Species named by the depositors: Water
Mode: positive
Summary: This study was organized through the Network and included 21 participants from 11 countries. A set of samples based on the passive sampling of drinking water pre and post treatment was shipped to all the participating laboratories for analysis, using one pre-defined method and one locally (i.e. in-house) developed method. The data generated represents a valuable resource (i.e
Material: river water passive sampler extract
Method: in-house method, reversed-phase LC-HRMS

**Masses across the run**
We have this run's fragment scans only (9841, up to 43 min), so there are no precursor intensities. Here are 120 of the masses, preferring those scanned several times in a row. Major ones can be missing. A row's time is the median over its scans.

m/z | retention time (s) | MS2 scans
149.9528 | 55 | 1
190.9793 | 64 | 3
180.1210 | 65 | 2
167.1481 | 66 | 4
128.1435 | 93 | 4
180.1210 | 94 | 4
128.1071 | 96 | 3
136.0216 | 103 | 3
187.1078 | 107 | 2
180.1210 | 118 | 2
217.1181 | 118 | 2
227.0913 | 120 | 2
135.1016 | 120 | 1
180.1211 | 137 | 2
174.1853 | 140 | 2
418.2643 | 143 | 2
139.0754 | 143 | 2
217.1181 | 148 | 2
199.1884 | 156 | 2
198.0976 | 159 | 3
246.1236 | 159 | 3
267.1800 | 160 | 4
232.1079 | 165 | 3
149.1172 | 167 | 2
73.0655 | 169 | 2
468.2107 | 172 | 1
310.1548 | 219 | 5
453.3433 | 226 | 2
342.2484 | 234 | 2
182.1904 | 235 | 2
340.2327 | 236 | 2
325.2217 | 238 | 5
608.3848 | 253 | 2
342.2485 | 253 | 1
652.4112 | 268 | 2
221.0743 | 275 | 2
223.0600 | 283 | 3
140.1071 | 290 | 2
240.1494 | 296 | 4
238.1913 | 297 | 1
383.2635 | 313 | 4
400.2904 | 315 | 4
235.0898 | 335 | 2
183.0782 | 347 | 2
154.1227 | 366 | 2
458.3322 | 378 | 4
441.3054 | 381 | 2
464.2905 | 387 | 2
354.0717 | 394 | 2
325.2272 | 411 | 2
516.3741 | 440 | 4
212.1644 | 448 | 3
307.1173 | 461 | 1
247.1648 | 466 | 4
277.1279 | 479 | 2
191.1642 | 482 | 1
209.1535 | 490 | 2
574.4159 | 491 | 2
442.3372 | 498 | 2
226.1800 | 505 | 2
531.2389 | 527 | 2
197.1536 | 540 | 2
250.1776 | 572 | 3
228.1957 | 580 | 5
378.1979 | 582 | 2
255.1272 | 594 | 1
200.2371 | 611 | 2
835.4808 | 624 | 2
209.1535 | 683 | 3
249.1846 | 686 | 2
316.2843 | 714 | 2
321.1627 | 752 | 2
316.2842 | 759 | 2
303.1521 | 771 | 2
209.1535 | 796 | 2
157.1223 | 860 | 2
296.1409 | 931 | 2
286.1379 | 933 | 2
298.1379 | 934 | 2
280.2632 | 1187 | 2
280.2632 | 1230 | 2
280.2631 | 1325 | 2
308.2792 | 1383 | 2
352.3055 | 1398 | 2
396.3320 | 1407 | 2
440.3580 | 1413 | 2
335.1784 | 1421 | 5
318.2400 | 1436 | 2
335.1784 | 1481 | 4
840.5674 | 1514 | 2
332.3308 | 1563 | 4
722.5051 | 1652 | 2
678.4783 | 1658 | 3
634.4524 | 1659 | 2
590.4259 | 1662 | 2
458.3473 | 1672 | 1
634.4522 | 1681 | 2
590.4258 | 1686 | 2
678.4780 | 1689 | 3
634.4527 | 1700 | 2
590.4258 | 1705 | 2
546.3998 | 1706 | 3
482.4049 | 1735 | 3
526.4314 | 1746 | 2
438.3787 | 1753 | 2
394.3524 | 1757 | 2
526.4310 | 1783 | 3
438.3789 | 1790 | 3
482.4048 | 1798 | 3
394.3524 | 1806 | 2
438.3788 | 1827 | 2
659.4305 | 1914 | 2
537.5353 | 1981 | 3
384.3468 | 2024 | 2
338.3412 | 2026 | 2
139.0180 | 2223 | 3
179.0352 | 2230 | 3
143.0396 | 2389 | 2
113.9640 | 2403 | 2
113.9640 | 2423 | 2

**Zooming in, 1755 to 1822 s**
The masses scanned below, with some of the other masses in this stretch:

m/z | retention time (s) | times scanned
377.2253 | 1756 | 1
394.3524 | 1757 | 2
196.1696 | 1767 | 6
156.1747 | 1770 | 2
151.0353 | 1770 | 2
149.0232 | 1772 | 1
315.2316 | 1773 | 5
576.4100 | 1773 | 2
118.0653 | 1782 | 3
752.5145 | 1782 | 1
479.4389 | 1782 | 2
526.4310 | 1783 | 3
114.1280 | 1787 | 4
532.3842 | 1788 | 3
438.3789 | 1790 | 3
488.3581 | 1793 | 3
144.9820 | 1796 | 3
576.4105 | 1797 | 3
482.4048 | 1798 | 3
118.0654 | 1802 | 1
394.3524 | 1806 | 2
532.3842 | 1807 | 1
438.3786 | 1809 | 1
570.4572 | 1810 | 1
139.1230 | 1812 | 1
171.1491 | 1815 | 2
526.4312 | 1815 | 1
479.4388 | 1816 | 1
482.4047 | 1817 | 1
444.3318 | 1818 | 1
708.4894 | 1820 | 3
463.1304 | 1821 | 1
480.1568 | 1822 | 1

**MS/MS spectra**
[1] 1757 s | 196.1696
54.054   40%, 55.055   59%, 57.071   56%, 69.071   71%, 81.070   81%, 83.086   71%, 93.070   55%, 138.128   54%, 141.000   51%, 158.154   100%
Ion formula C12H22NO+; adduct and structure open.
Assigned peaks: 55.055 C4H7+ (loss of C8H15NO); 57.071 C4H9+ (loss of C8H13NO); 69.071 C5H9+ (loss of C7H13NO); 81.070 C6H9+ (loss of C6H13NO); 83.086 C6H11+ (loss of C6H11NO); 93.070 C7H9+ (loss of C5H13NO); 138.128 C9H16N+ (loss of C3H6O); 158.154 C9H20NO+ (loss of C3H2)

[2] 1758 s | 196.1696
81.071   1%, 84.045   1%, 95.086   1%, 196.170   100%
Ion formula C12H22NO+; adduct and structure open.
Assigned peaks: 81.071 C6H9+ (loss of C6H13NO); 84.045 C4H6NO+ (loss of C8H16); 95.086 C7H11+ (loss of C5H11NO); 196.170 precursor

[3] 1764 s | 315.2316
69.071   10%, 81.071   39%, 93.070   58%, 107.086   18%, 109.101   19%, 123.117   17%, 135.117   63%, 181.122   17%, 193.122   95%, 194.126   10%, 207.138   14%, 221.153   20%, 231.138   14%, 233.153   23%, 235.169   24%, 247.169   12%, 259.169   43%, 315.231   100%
Ion C21H31O2+, likely [M+H]+ of C21H30O2; structure open.
Assigned peaks: 69.071 C5H9+; 81.071 C6H9+; 93.070 C7H9+; 107.086 C8H11+; 109.101 C8H13+; 123.117 C9H15+ (loss of C12H16O2); 135.117 C10H15+ (loss of C11H16O2); 181.122 C11H17O2+ (loss of C10H14); 193.122 C12H17O2+ (loss of C9H14); 207.138 C13H19O2+ (loss of C8H12); 221.153 C14H21O2+ (loss of C7H10); 231.138 C15H19O2+ (loss of C6H12); 233.153 C15H21O2+ (loss of C6H10); 235.169 C15H23O2+ (loss of C6H8); 247.169 C16H23O2+ (loss of C5H8); 259.169 C17H23O2+ (loss of C4H8); 315.231 precursor
Structure candidates for C21H30O2 [M+H]+, most likely first: delta9-Tetrahydrocannabinol, CCCCCc1cc(O)c2c(c1)OC(C)(C)C1CCC(C)=CC21, p=0.21; Cannabidiol, C=C(C)C1CCC(C)=CC1c1c(O)cc(CCCCC)cc1O, p=0.19; Isotetrahydrocannabinol, C=C(C)C1CCC2(C)CC1c1c(O)cc(CCCCC)cc1O2, p=0.04; C=C(C)C1CCC=C(C)C1c1c(O)cc(CCCCC)cc1O, p=0.04; CC=CC1CCC(C)=CC1c1c(O)cc(CCCCC)cc1O, p=0.04; none of these, p=0.48

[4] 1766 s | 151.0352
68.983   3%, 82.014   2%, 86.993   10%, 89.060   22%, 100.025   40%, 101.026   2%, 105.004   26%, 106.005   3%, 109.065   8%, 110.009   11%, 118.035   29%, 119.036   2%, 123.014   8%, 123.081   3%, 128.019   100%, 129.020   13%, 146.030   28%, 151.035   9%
Likely magnesium adduct ion: MgC5H7N2O2+.

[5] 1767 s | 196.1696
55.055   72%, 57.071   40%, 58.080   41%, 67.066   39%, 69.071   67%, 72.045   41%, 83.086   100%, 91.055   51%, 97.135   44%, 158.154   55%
Ion formula C12H22NO+; adduct and structure open.
Assigned peaks: 55.055 C4H7+ (loss of C8H15NO); 57.071 C4H9+ (loss of C8H13NO); 69.071 C5H9+ (loss of C7H13NO); 72.045 C3H6NO+ (loss of C9H16); 83.086 C6H11+ (loss of C6H11NO); 91.055 C7H7+; 158.154 C9H20NO+ (loss of C3H2)
Structure candidates for C12H21NO [M+H]+, most likely first: N-non-8-enylprop-2-enamide, C=CCCCCCCCNC(=O)C=C, p=0.20; 3-non-8-enoxypropanenitrile, C=CCCCCCCCOCCC#N, p=0.04; 2-(5-methyl-2-propan-2-ylcyclohexyl)oxyacetonitrile, CC1CCC(C(C)C)C(OCC#N)C1, p=0.03; none of these, p=0.73

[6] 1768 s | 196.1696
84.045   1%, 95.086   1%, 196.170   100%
Ion formula C12H22NO+; adduct and structure open.
Assigned peaks: 84.045 C4H6NO+ (loss of C8H16); 95.086 C7H11+ (loss of C5H11NO); 196.170 precursor

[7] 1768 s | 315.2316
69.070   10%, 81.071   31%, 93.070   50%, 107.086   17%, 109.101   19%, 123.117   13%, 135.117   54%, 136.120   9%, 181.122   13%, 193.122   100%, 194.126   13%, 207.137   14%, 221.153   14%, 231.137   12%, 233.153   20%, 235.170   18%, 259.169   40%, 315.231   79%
Ion C21H31O2+, likely [M+H]+ of C21H30O2; structure open.
Assigned peaks: 69.070 C5H9+; 81.071 C6H9+; 93.070 C7H9+; 107.086 C8H11+; 109.101 C8H13+; 123.117 C9H15+ (loss of C12H16O2); 135.117 C10H15+ (loss of C11H16O2); 181.122 C11H17O2+ (loss of C10H14); 193.122 C12H17O2+ (loss of C9H14); 207.137 C13H19O2+ (loss of C8H12); 221.153 C14H21O2+ (loss of C7H10); 231.137 C15H19O2+ (loss of C6H12); 233.153 C15H21O2+ (loss of C6H10); 235.170 C15H23O2+ (loss of C6H8); 259.169 C17H23O2+ (loss of C4H8); 315.231 precursor
Structure candidates for C21H30O2 [M+H]+, most likely first: delta9-Tetrahydrocannabinol, CCCCCc1cc(O)c2c(c1)OC(C)(C)C1CCC(C)=CC21, p=0.21; Cannabidiol, C=C(C)C1CCC(C)=CC1c1c(O)cc(CCCCC)cc1O, p=0.19; Isotetrahydrocannabinol, C=C(C)C1CCC2(C)CC1c1c(O)cc(CCCCC)cc1O2, p=0.04; C=C(C)C1CCC=C(C)C1c1c(O)cc(CCCCC)cc1O, p=0.04; CC=CC1CCC(C)=CC1c1c(O)cc(CCCCC)cc1O, p=0.04; none of these, p=0.48

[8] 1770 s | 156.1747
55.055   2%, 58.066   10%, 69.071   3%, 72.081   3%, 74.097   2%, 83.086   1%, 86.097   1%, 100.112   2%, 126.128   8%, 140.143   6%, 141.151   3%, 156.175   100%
Ion formula C10H22N+; adduct and structure open.
Assigned peaks: 55.055 C4H7+ (loss of C6H15N); 58.066 C3H8N+ (loss of C7H14); 69.071 C5H9+ (loss of C5H13N); 72.081 C4H10N+ (loss of C6H12); 74.097 C4H12N+ (loss of C6H10); 83.086 C6H11+ (loss of C4H11N); 86.097 C5H12N+ (loss of C5H10); 100.112 C6H14N+ (loss of C4H8); 126.128 C8H16N+ (loss of C2H6); 140.143 C9H18N+ (loss of CH4); 156.175 precursor
Structure candidates for C10H22N [M]+, most likely first: 1,1,4,4-tetramethylazepan-1-ium, CC1(C)CCC[N+](C)(C)CC1, p=0.10; 1,1,2,2,3,3-hexamethylpyrrolidin-1-ium, CC1(C)CC[N+](C)(C)C1(C)C, p=0.04; none of these, p=0.86

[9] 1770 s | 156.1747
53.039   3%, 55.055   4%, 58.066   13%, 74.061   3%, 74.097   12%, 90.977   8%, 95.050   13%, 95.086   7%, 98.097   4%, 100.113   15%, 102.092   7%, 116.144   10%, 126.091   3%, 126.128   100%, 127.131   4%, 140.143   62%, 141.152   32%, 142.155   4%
Ion formula C10H22N+; adduct and structure open.
Assigned peaks: 58.066 C3H8N+ (loss of C7H14); 74.097 C4H12N+ (loss of C6H10); 100.113 C6H14N+ (loss of C4H8); 116.144 C7H18N+ (loss of C3H4); 126.128 C8H16N+ (loss of C2H6); 140.143 C9H18N+ (loss of CH4)

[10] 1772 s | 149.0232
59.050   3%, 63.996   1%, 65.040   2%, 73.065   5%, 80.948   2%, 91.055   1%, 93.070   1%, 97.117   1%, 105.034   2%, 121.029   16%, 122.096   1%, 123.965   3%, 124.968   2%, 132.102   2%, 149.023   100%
Ion formula C8H5O3+; adduct and structure open.
Assigned peaks: 65.040 C5H5+ (loss of C3O3); 105.034 C7H5O+ (loss of CO2); 121.029 C7H5O2+ (loss of CO); 149.023 precursor

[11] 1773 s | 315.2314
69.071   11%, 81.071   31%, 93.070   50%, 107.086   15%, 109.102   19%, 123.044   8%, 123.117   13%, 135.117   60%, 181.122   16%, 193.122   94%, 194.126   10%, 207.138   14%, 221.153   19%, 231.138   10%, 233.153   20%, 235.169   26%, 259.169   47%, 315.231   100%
Ion C21H31O2+, likely [M+H]+ of C21H30O2; structure open.
Assigned peaks: 69.071 C5H9+; 81.071 C6H9+; 93.070 C7H9+; 107.086 C8H11+; 109.102 C8H13+; 123.044 C7H7O2+ (loss of C14H24); 123.117 C9H15+ (loss of C12H16O2); 135.117 C10H15+ (loss of C11H16O2); 181.122 C11H17O2+ (loss of C10H14); 193.122 C12H17O2+ (loss of C9H14); 207.138 C13H19O2+ (loss of C8H12); 221.153 C14H21O2+ (loss of C7H10); 231.138 C15H19O2+ (loss of C6H12); 235.169 C15H23O2+ (loss of C6H8); 259.169 C17H23O2+ (loss of C4H8); 315.231 precursor
Structure candidates for C21H30O2 [M+H]+, most likely first: delta9-Tetrahydrocannabinol, CCCCCc1cc(O)c2c(c1)OC(C)(C)C1CCC(C)=CC21, p=0.21; Cannabidiol, C=C(C)C1CCC(C)=CC1c1c(O)cc(CCCCC)cc1O, p=0.19; Isotetrahydrocannabinol, C=C(C)C1CCC2(C)CC1c1c(O)cc(CCCCC)cc1O2, p=0.04; C=C(C)C1CCC=C(C)C1c1c(O)cc(CCCCC)cc1O, p=0.04; CC=CC1CCC(C)=CC1c1c(O)cc(CCCCC)cc1O, p=0.04; none of these, p=0.48

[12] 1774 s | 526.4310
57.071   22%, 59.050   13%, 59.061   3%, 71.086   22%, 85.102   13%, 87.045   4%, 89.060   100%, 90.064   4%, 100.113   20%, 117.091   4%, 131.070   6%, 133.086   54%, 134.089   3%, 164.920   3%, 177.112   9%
Tentatively CCCCCCCCCCCCCOCCOCCOCCOCCOCCOCCOCCO or a related isomer (C27H56O8, [M+NH4]+). Likely class: Organooxygen compounds.
Assigned peaks: 57.071 C4H9+; 59.050 C3H7O+; 71.086 C5H11+; 85.102 C6H13+; 131.070 C6H11O3+
Structure candidates for C27H56O8 [M+NH4]+, most likely first: CCCCCCCCCCCCCOCCOCCOCCOCCOCCOCCOCCO, p=0.44; CC(C)CCCCCCCCCCOCCOCCOCCOCCOCCOCCOCCO, p=0.04; none of these, p=0.52

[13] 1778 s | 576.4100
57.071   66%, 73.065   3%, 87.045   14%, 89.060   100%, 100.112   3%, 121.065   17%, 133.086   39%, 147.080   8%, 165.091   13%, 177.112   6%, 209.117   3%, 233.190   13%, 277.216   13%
[M+NH4]+ of C30H54O9; best candidate, uncertain: Anapoe-X-114, CC(C)(C)CC(C)(C)c1ccc(OCCOCCOCCOCCOCCOCCOCCOCCO)cc1.
Assigned peaks: 57.071 C4H9+; 87.045 C4H7O2+; 89.060 C4H9O2+; 121.065 C8H9O+; 133.086 C6H13O3+; 147.080 C10H11O+; 165.091 C10H13O2+; 177.112 C8H17O4+; 233.190 C16H25O+; 277.216 C18H29O2+
Structure candidates for C30H54O9 [M+NH4]+, most likely first: Anapoe-X-114, CC(C)(C)CC(C)(C)c1ccc(OCCOCCOCCOCCOCCOCCOCCOCCO)cc1, p=0.52; CCCCCCCCc1ccc(OCCOCCOCCOCCOCCOCCOCCOCCO)cc1, p=0.11; none of these, p=0.37

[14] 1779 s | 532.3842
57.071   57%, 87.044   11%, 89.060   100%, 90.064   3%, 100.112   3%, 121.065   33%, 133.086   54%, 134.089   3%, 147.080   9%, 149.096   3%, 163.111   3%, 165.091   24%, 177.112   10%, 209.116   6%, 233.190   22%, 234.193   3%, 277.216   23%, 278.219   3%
Likely CC(C)(C)CC(C)(C)c1ccc(OCCOCCOCCOCCOCCOCCOCCO)cc1 (C28H50O8, [M+NH4]+). Likely class: Benzene and substituted derivatives.
Assigned peaks: 57.071 C4H9+ (*C(C)(C)C); 87.044 C4H7O2+; 121.065 C8H9O+; 147.080 C10H11O+; 165.091 C10H13O2+; 233.190 C16H25O+ (*CCOc1ccc(C(C)(C)CC(C)(C)C)cc1); 277.216 C18H29O2+ (*CCOCCOc1ccc(C(C)(C)CC(C)(C)C)cc1)
Structure candidates for C28H50O8 [M+NH4]+, most likely first: CC(C)(C)CC(C)(C)c1ccc(OCCOCCOCCOCCOCCOCCOCCO)cc1, p=0.78; none of these, p=0.22

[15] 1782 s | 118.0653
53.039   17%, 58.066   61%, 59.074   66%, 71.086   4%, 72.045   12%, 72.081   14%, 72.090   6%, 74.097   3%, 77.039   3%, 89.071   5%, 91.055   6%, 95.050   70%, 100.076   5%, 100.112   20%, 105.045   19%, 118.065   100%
Best ion formula, uncertain: C8H8N+. This spectrum alone may not be enough to confirm it.

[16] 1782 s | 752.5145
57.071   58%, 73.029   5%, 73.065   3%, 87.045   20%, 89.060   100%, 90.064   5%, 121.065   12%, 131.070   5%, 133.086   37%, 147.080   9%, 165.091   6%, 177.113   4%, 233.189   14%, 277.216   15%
Likely CC(C)(C)CC(C)(C)c1ccc(OCCOCCOCCOCCOCCOCCOCCOCCOCCOCCOCCOCCO)cc1 (C38H70O13, [M+NH4]+). Likely class: Benzene and substituted derivatives.
Assigned peaks: 57.071 C4H9+ (*C(C)(C)C); 73.029 C3H5O2+; 87.045 C4H7O2+; 89.060 C4H9O2+ (*CCOCCO); 121.065 C8H9O+; 131.070 C6H11O3+; 133.086 C6H13O3+ (*CCOCCOCCO); 147.080 C10H11O+; 165.091 C10H13O2+; 233.189 C16H25O+ (*CCOc1ccc(C(C)(C)CC(C)(C)C)cc1); 277.216 C18H29O2+ (*CCOCCOc1ccc(C(C)(C)CC(C)(C)C)cc1)
Structure candidates for C38H70O13 [M+NH4]+, most likely first: CC(C)(C)CC(C)(C)c1ccc(OCCOCCOCCOCCOCCOCCOCCOCCOCCOCCOCCOCCO)cc1, p=0.75; CCCCCCCCc1ccc(OCCOCCOCCOCCOCCOCCOCCOCCOCCOCCOCCOCCO)cc1, p=0.04; none of these, p=0.21

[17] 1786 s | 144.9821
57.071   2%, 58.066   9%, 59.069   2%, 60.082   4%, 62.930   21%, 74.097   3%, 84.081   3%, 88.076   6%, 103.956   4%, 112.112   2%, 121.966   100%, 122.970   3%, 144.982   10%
Reads as inorganic or metal-containing ion. This scan alone may not settle the call.

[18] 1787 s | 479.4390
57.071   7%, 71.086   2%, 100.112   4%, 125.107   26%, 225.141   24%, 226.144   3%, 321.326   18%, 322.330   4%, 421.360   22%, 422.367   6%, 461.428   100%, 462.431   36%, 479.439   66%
Neutral losses: H2O to 461.428. Low-mass fragments fit 125.107 C7H13N2+. No formula scored well. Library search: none.

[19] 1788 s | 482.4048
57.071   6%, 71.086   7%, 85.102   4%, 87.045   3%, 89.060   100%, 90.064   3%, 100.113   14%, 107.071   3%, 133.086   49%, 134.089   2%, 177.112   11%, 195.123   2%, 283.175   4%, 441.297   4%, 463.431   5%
Ion C25H56NO7+, likely [M+NH4]+ of C25H52O7; structure open. Likely class: Organooxygen compounds.
Assigned peaks: 57.071 C4H9+; 71.086 C5H11+

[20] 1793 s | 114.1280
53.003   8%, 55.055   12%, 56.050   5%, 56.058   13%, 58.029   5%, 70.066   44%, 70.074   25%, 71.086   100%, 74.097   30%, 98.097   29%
Best ion formula, uncertain: C7H16N+.
Assigned peaks: 55.055 C4H7+ (loss of C3H9N); 56.050 C3H6N+ (loss of C4H10); 70.066 C4H8N+ (loss of C3H8); 71.086 C5H11+ (loss of C2H5N); 74.097 C4H12N+ (loss of C3H4); 98.097 C6H12N+ (loss of CH4)

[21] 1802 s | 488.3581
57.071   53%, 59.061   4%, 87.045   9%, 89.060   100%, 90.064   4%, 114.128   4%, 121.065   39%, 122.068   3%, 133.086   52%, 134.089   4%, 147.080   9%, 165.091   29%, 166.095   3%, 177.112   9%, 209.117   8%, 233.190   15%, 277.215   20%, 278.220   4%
Likely CC(C)(C)CC(C)(C)c1ccc(OCCOCCOCCOCCOCCOCCO)cc1 (C26H46O7, [M+NH4]+). Likely class: Benzene and substituted derivatives.
Assigned peaks: 57.071 C4H9+ (*C(C)(C)C); 87.045 C4H7O2+; 121.065 C8H9O+; 147.080 C10H11O+; 165.091 C10H13O2+; 209.117 C12H17O3+; 233.190 C16H25O+ (*CCOc1ccc(C(C)(C)CC(C)(C)C)cc1)
Structure candidates for C26H46O7 [M+NH4]+, most likely first: CC(C)(C)CC(C)(C)c1ccc(OCCOCCOCCOCCOCCOCCO)cc1, p=0.77; none of these, p=0.23

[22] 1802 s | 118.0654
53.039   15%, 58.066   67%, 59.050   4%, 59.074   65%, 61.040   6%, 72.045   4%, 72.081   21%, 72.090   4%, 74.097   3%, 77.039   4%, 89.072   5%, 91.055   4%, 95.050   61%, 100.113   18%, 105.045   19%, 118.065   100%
Ion formula C8H8N+; adduct and structure open.

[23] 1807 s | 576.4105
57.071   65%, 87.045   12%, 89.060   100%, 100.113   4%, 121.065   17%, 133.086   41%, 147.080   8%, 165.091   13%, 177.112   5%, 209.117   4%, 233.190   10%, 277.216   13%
Likely Anapoe-X-114, CC(C)(C)CC(C)(C)c1ccc(OCCOCCOCCOCCOCCOCCOCCOCCO)cc1 (C30H54O9, [M+NH4]+). Likely class: Benzene and substituted derivatives.
Assigned peaks: 57.071 C4H9+ (*C(C)(C)C); 87.045 C4H7O2+; 89.060 C4H9O2+ (*CCOCCO); 121.065 C8H9O+; 133.086 C6H13O3+ (*CCOCCOCCO); 147.080 C10H11O+; 165.091 C10H13O2+; 177.112 C8H17O4+ (*CCOCCOCCOCCO); 233.190 C16H25O+ (*CCOc1ccc(C(C)(C)CC(C)(C)C)cc1); 277.216 C18H29O2+ (*CCOCCOc1ccc(C(C)(C)CC(C)(C)C)cc1)
Structure candidates for C30H54O9 [M+NH4]+, most likely first: Anapoe-X-114, CC(C)(C)CC(C)(C)c1ccc(OCCOCCOCCOCCOCCOCCOCCOCCO)cc1, p=0.72; none of these, p=0.28

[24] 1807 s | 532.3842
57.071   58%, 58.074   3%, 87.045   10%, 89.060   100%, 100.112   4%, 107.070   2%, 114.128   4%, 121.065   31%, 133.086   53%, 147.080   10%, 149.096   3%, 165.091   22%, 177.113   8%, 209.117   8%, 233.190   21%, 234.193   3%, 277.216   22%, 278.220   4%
Likely CC(C)(C)CC(C)(C)c1ccc(OCCOCCOCCOCCOCCOCCOCCO)cc1 (C28H50O8, [M+NH4]+).
Assigned peaks: 57.071 C4H9+ (*C(C)(C)C); 87.045 C4H7O2+; 121.065 C8H9O+; 147.080 C10H11O+; 165.091 C10H13O2+; 209.117 C12H17O3+; 233.190 C16H25O+ (*CCOc1ccc(C(C)(C)CC(C)(C)C)cc1); 277.216 C18H29O2+ (*CCOCCOc1ccc(C(C)(C)CC(C)(C)C)cc1)
Structure candidates for C28H50O8 [M+NH4]+, most likely first: CC(C)(C)CC(C)(C)c1ccc(OCCOCCOCCOCCOCCOCCOCCO)cc1, p=0.78; none of these, p=0.22

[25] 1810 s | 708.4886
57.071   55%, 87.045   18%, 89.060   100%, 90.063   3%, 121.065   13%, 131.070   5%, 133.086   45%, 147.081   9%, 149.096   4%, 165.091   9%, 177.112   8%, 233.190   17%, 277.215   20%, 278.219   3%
Likely Octoxynol-11, CC(C)(C)CC(C)(C)c1ccc(OCCOCCOCCOCCOCCOCCOCCOCCOCCOCCOCCO)cc1 (C36H66O12, [M+NH4]+). Likely class: Benzene and substituted derivatives.
Assigned peaks: 57.071 C4H9+ (*C(C)(C)C); 87.045 C4H7O2+; 89.060 C4H9O2+ (*CCOCCO); 121.065 C8H9O+; 131.070 C6H11O3+; 133.086 C6H13O3+ (*CCOCCOCCO); 147.081 C10H11O+; 165.091 C10H13O2+; 177.112 C8H17O4+ (*CCOCCOCCOCCO); 233.190 C16H25O+ (*CCOc1ccc(C(C)(C)CC(C)(C)C)cc1); 277.215 C18H29O2+ (*CCOCCOc1ccc(C(C)(C)CC(C)(C)C)cc1)
Structure candidates for C36H66O12 [M+NH4]+, most likely first: Octoxynol-11, CC(C)(C)CC(C)(C)c1ccc(OCCOCCOCCOCCOCCOCCOCCOCCOCCOCCOCCO)cc1, p=0.76; CCCCCCCCc1ccc(OCCOCCOCCOCCOCCOCCOCCOCCOCCOCCOCCO)cc1, p=0.03; none of these, p=0.21

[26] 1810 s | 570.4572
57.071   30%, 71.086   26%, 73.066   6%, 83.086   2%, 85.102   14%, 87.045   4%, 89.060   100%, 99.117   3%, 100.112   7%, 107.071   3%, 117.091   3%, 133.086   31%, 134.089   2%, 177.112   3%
Tentatively CCCCCCCCCCCCCOCCOCCOCCOCCOCCOCCOCCOCCO or a related isomer (C29H60O9, [M+NH4]+). Likely class: Organooxygen compounds.
Assigned peaks: 57.071 C4H9+; 71.086 C5H11+; 73.066 C4H9O+; 85.102 C6H13+; 87.045 C4H7O2+; 89.060 C4H9O2+; 133.086 C6H13O3+
Structure candidates for C29H60O9 [M+NH4]+, most likely first: CCCCCCCCCCCCCOCCOCCOCCOCCOCCOCCOCCOCCO, p=0.41; CC(C)CCCCCCCCCCOCCOCCOCCOCCOCCOCCOCCOCCO, p=0.10; none of these, p=0.49

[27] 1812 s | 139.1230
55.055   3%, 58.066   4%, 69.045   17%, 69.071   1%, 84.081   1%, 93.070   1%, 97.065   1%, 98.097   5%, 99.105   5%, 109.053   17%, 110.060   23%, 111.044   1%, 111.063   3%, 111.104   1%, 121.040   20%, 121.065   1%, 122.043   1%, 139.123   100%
Best ion formula, uncertain: C8H15N2+. This spectrum alone may not be enough to confirm it.

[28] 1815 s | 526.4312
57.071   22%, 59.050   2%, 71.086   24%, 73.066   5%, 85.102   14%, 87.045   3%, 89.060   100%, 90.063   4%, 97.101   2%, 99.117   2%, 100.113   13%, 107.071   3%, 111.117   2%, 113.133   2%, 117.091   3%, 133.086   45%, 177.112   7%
Tentatively CCCCCCCCCCCCCOCCOCCOCCOCCOCCOCCOCCO or a related isomer (C27H56O8, [M+NH4]+).
Assigned peaks: 57.071 C4H9+; 71.086 C5H11+; 73.066 C4H9O+; 85.102 C6H13+
Structure candidates for C27H56O8 [M+NH4]+, most likely first: CCCCCCCCCCCCCOCCOCCOCCOCCOCCOCCOCCO, p=0.40; CC(C)CCCCCCCCCCOCCOCCOCCOCCOCCOCCOCCO, p=0.04; none of these, p=0.56

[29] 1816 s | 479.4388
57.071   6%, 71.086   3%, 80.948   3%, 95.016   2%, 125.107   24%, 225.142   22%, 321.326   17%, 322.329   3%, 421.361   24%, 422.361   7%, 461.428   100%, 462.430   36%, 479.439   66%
Neutral losses: H2O to 461.428. Low-mass fragments fit 125.107 C7H13N2+. No formula scored well. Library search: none.

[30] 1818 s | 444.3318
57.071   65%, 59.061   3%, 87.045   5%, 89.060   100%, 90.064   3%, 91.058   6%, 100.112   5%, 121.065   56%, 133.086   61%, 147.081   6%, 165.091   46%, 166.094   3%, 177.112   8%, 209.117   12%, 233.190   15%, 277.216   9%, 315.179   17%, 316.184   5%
Likely CC(C)(C)CC(C)(C)c1ccc(OCCOCCOCCOCCOCCO)cc1 (C24H42O6, [M+NH4]+).
Assigned peaks: 57.071 C4H9+ (*C(C)(C)C); 87.045 C4H7O2+; 121.065 C8H9O+; 147.081 C10H11O+; 165.091 C10H13O2+; 209.117 C12H17O3+; 233.190 C16H25O+ (*CCOc1ccc(C(C)(C)CC(C)(C)C)cc1)
Structure candidates for C24H42O6 [M+NH4]+, most likely first: CC(C)(C)CC(C)(C)c1ccc(OCCOCCOCCOCCOCCO)cc1, p=0.75; none of these, p=0.25

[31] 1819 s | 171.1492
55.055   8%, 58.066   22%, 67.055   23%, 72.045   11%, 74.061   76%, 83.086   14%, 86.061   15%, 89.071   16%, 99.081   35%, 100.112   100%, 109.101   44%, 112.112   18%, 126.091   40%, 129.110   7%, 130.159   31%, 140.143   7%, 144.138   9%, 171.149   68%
Ion C9H19N2O+, likely [M+H]+ of C9H18N2O; structure open.
Assigned peaks: 55.055 C4H7+ (loss of C5H12N2O); 58.066 C3H8N+ (loss of C6H11NO); 67.055 C5H7+ (loss of C4H12N2O); 72.045 C3H6NO+ (loss of C6H13N); 74.061 C3H8NO+ (loss of C6H11N); 83.086 C6H11+ (loss of C3H8N2O); 86.061 C4H8NO+ (loss of C5H11N); 89.071 C3H9N2O+ (loss of C6H10); 99.081 C6H11O+ (loss of C3H8N2); 100.112 C6H14N+ (loss of C3H5NO); 109.101 C8H13+ (loss of CH6N2O); 112.112 C7H14N+ (loss of C2H5NO); 126.091 C7H12NO+ (loss of C2H7N); 144.138 C8H18NO+ (loss of HCN); 171.149 precursor

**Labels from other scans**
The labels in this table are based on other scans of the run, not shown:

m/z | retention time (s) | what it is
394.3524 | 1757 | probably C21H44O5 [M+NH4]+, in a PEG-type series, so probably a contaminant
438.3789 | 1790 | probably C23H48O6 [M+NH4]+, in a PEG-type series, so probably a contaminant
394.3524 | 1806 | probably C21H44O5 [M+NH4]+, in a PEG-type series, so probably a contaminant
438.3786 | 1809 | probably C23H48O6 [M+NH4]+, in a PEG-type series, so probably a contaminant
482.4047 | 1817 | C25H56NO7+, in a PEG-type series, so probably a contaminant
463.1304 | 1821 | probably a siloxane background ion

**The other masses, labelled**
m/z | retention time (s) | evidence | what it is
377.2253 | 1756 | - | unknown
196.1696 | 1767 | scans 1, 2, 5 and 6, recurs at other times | C12H22NO+ (perhaps background, or a peak's tail)
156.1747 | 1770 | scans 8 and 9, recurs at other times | C10H22N+ (perhaps background, or a peak's tail)
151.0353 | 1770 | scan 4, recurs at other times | probably a magnesium adduct ion (perhaps background, or a peak's tail)
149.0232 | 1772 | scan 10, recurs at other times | C8H5O3+ (perhaps background, or a peak's tail)
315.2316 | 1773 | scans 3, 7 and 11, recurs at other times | probably C21H30O2 [M+H]+ (perhaps background, or a peak's tail)
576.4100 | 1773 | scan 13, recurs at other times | tentatively Anapoe-X-114, C30H54O9 [M+NH4]+, usually a lab contaminant (perhaps background, or a peak's tail)
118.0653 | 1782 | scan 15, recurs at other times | tentatively C8H8N+ (perhaps background, or a peak's tail)
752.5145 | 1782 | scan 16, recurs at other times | likely CC(C)(C)CC(C)(C)c1ccc(OCCOCCOCCOCCOCCOCCOCCOCCOCCOCCOCCOCCO)cc1, C38H70O13 [M+NH4]+, usually a lab contaminant (perhaps background, or a peak's tail)
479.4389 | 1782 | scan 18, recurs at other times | unknown (perhaps background, or a peak's tail)
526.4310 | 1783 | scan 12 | tentatively CCCCCCCCCCCCCOCCOCCOCCOCCOCCOCCOCCO or an isomer, C27H56O8 [M+NH4]+, usually a lab contaminant
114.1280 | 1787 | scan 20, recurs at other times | tentatively C7H16N+ (perhaps background, or a peak's tail)
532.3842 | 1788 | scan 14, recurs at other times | likely CC(C)(C)CC(C)(C)c1ccc(OCCOCCOCCOCCOCCOCCOCCO)cc1, C28H50O8 [M+NH4]+, usually a lab contaminant (perhaps background, or a peak's tail)
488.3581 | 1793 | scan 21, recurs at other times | likely CC(C)(C)CC(C)(C)c1ccc(OCCOCCOCCOCCOCCOCCO)cc1, C26H46O7 [M+NH4]+, usually a lab contaminant (perhaps background, or a peak's tail)
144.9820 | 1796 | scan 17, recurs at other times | probably an inorganic or metal-containing ion (perhaps background, or a peak's tail)
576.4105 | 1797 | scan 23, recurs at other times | likely Anapoe-X-114, C30H54O9 [M+NH4]+, usually a lab contaminant (perhaps background, or a peak's tail)
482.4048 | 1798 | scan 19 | probably C25H52O7 [M+NH4]+, in a PEG-type series, so probably a contaminant
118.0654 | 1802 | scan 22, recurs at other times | probably C8H8N+ (perhaps background, or a peak's tail)
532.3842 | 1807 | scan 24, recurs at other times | likely CC(C)(C)CC(C)(C)c1ccc(OCCOCCOCCOCCOCCOCCOCCO)cc1, C28H50O8 [M+NH4]+, usually a lab contaminant (perhaps background, or a peak's tail)
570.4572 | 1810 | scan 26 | tentatively CCCCCCCCCCCCCOCCOCCOCCOCCOCCOCCOCCOCCO or an isomer, C29H60O9 [M+NH4]+, usually a lab contaminant
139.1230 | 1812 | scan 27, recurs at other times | tentatively C8H15N2+ (perhaps background, or a peak's tail)
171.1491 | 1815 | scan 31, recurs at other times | probably C9H18N2O [M+H]+ (perhaps background, or a peak's tail)
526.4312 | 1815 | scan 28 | tentatively CCCCCCCCCCCCCOCCOCCOCCOCCOCCOCCOCCO or an isomer, C27H56O8 [M+NH4]+, usually a lab contaminant
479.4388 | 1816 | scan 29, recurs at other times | unknown (perhaps background, or a peak's tail)
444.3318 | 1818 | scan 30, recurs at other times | likely CC(C)(C)CC(C)(C)c1ccc(OCCOCCOCCOCCOCCO)cc1, C24H42O6 [M+NH4]+, usually a lab contaminant (perhaps background, or a peak's tail)
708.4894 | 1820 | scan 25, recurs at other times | likely Octoxynol-11, C36H66O12 [M+NH4]+, usually a lab contaminant (perhaps background, or a peak's tail)
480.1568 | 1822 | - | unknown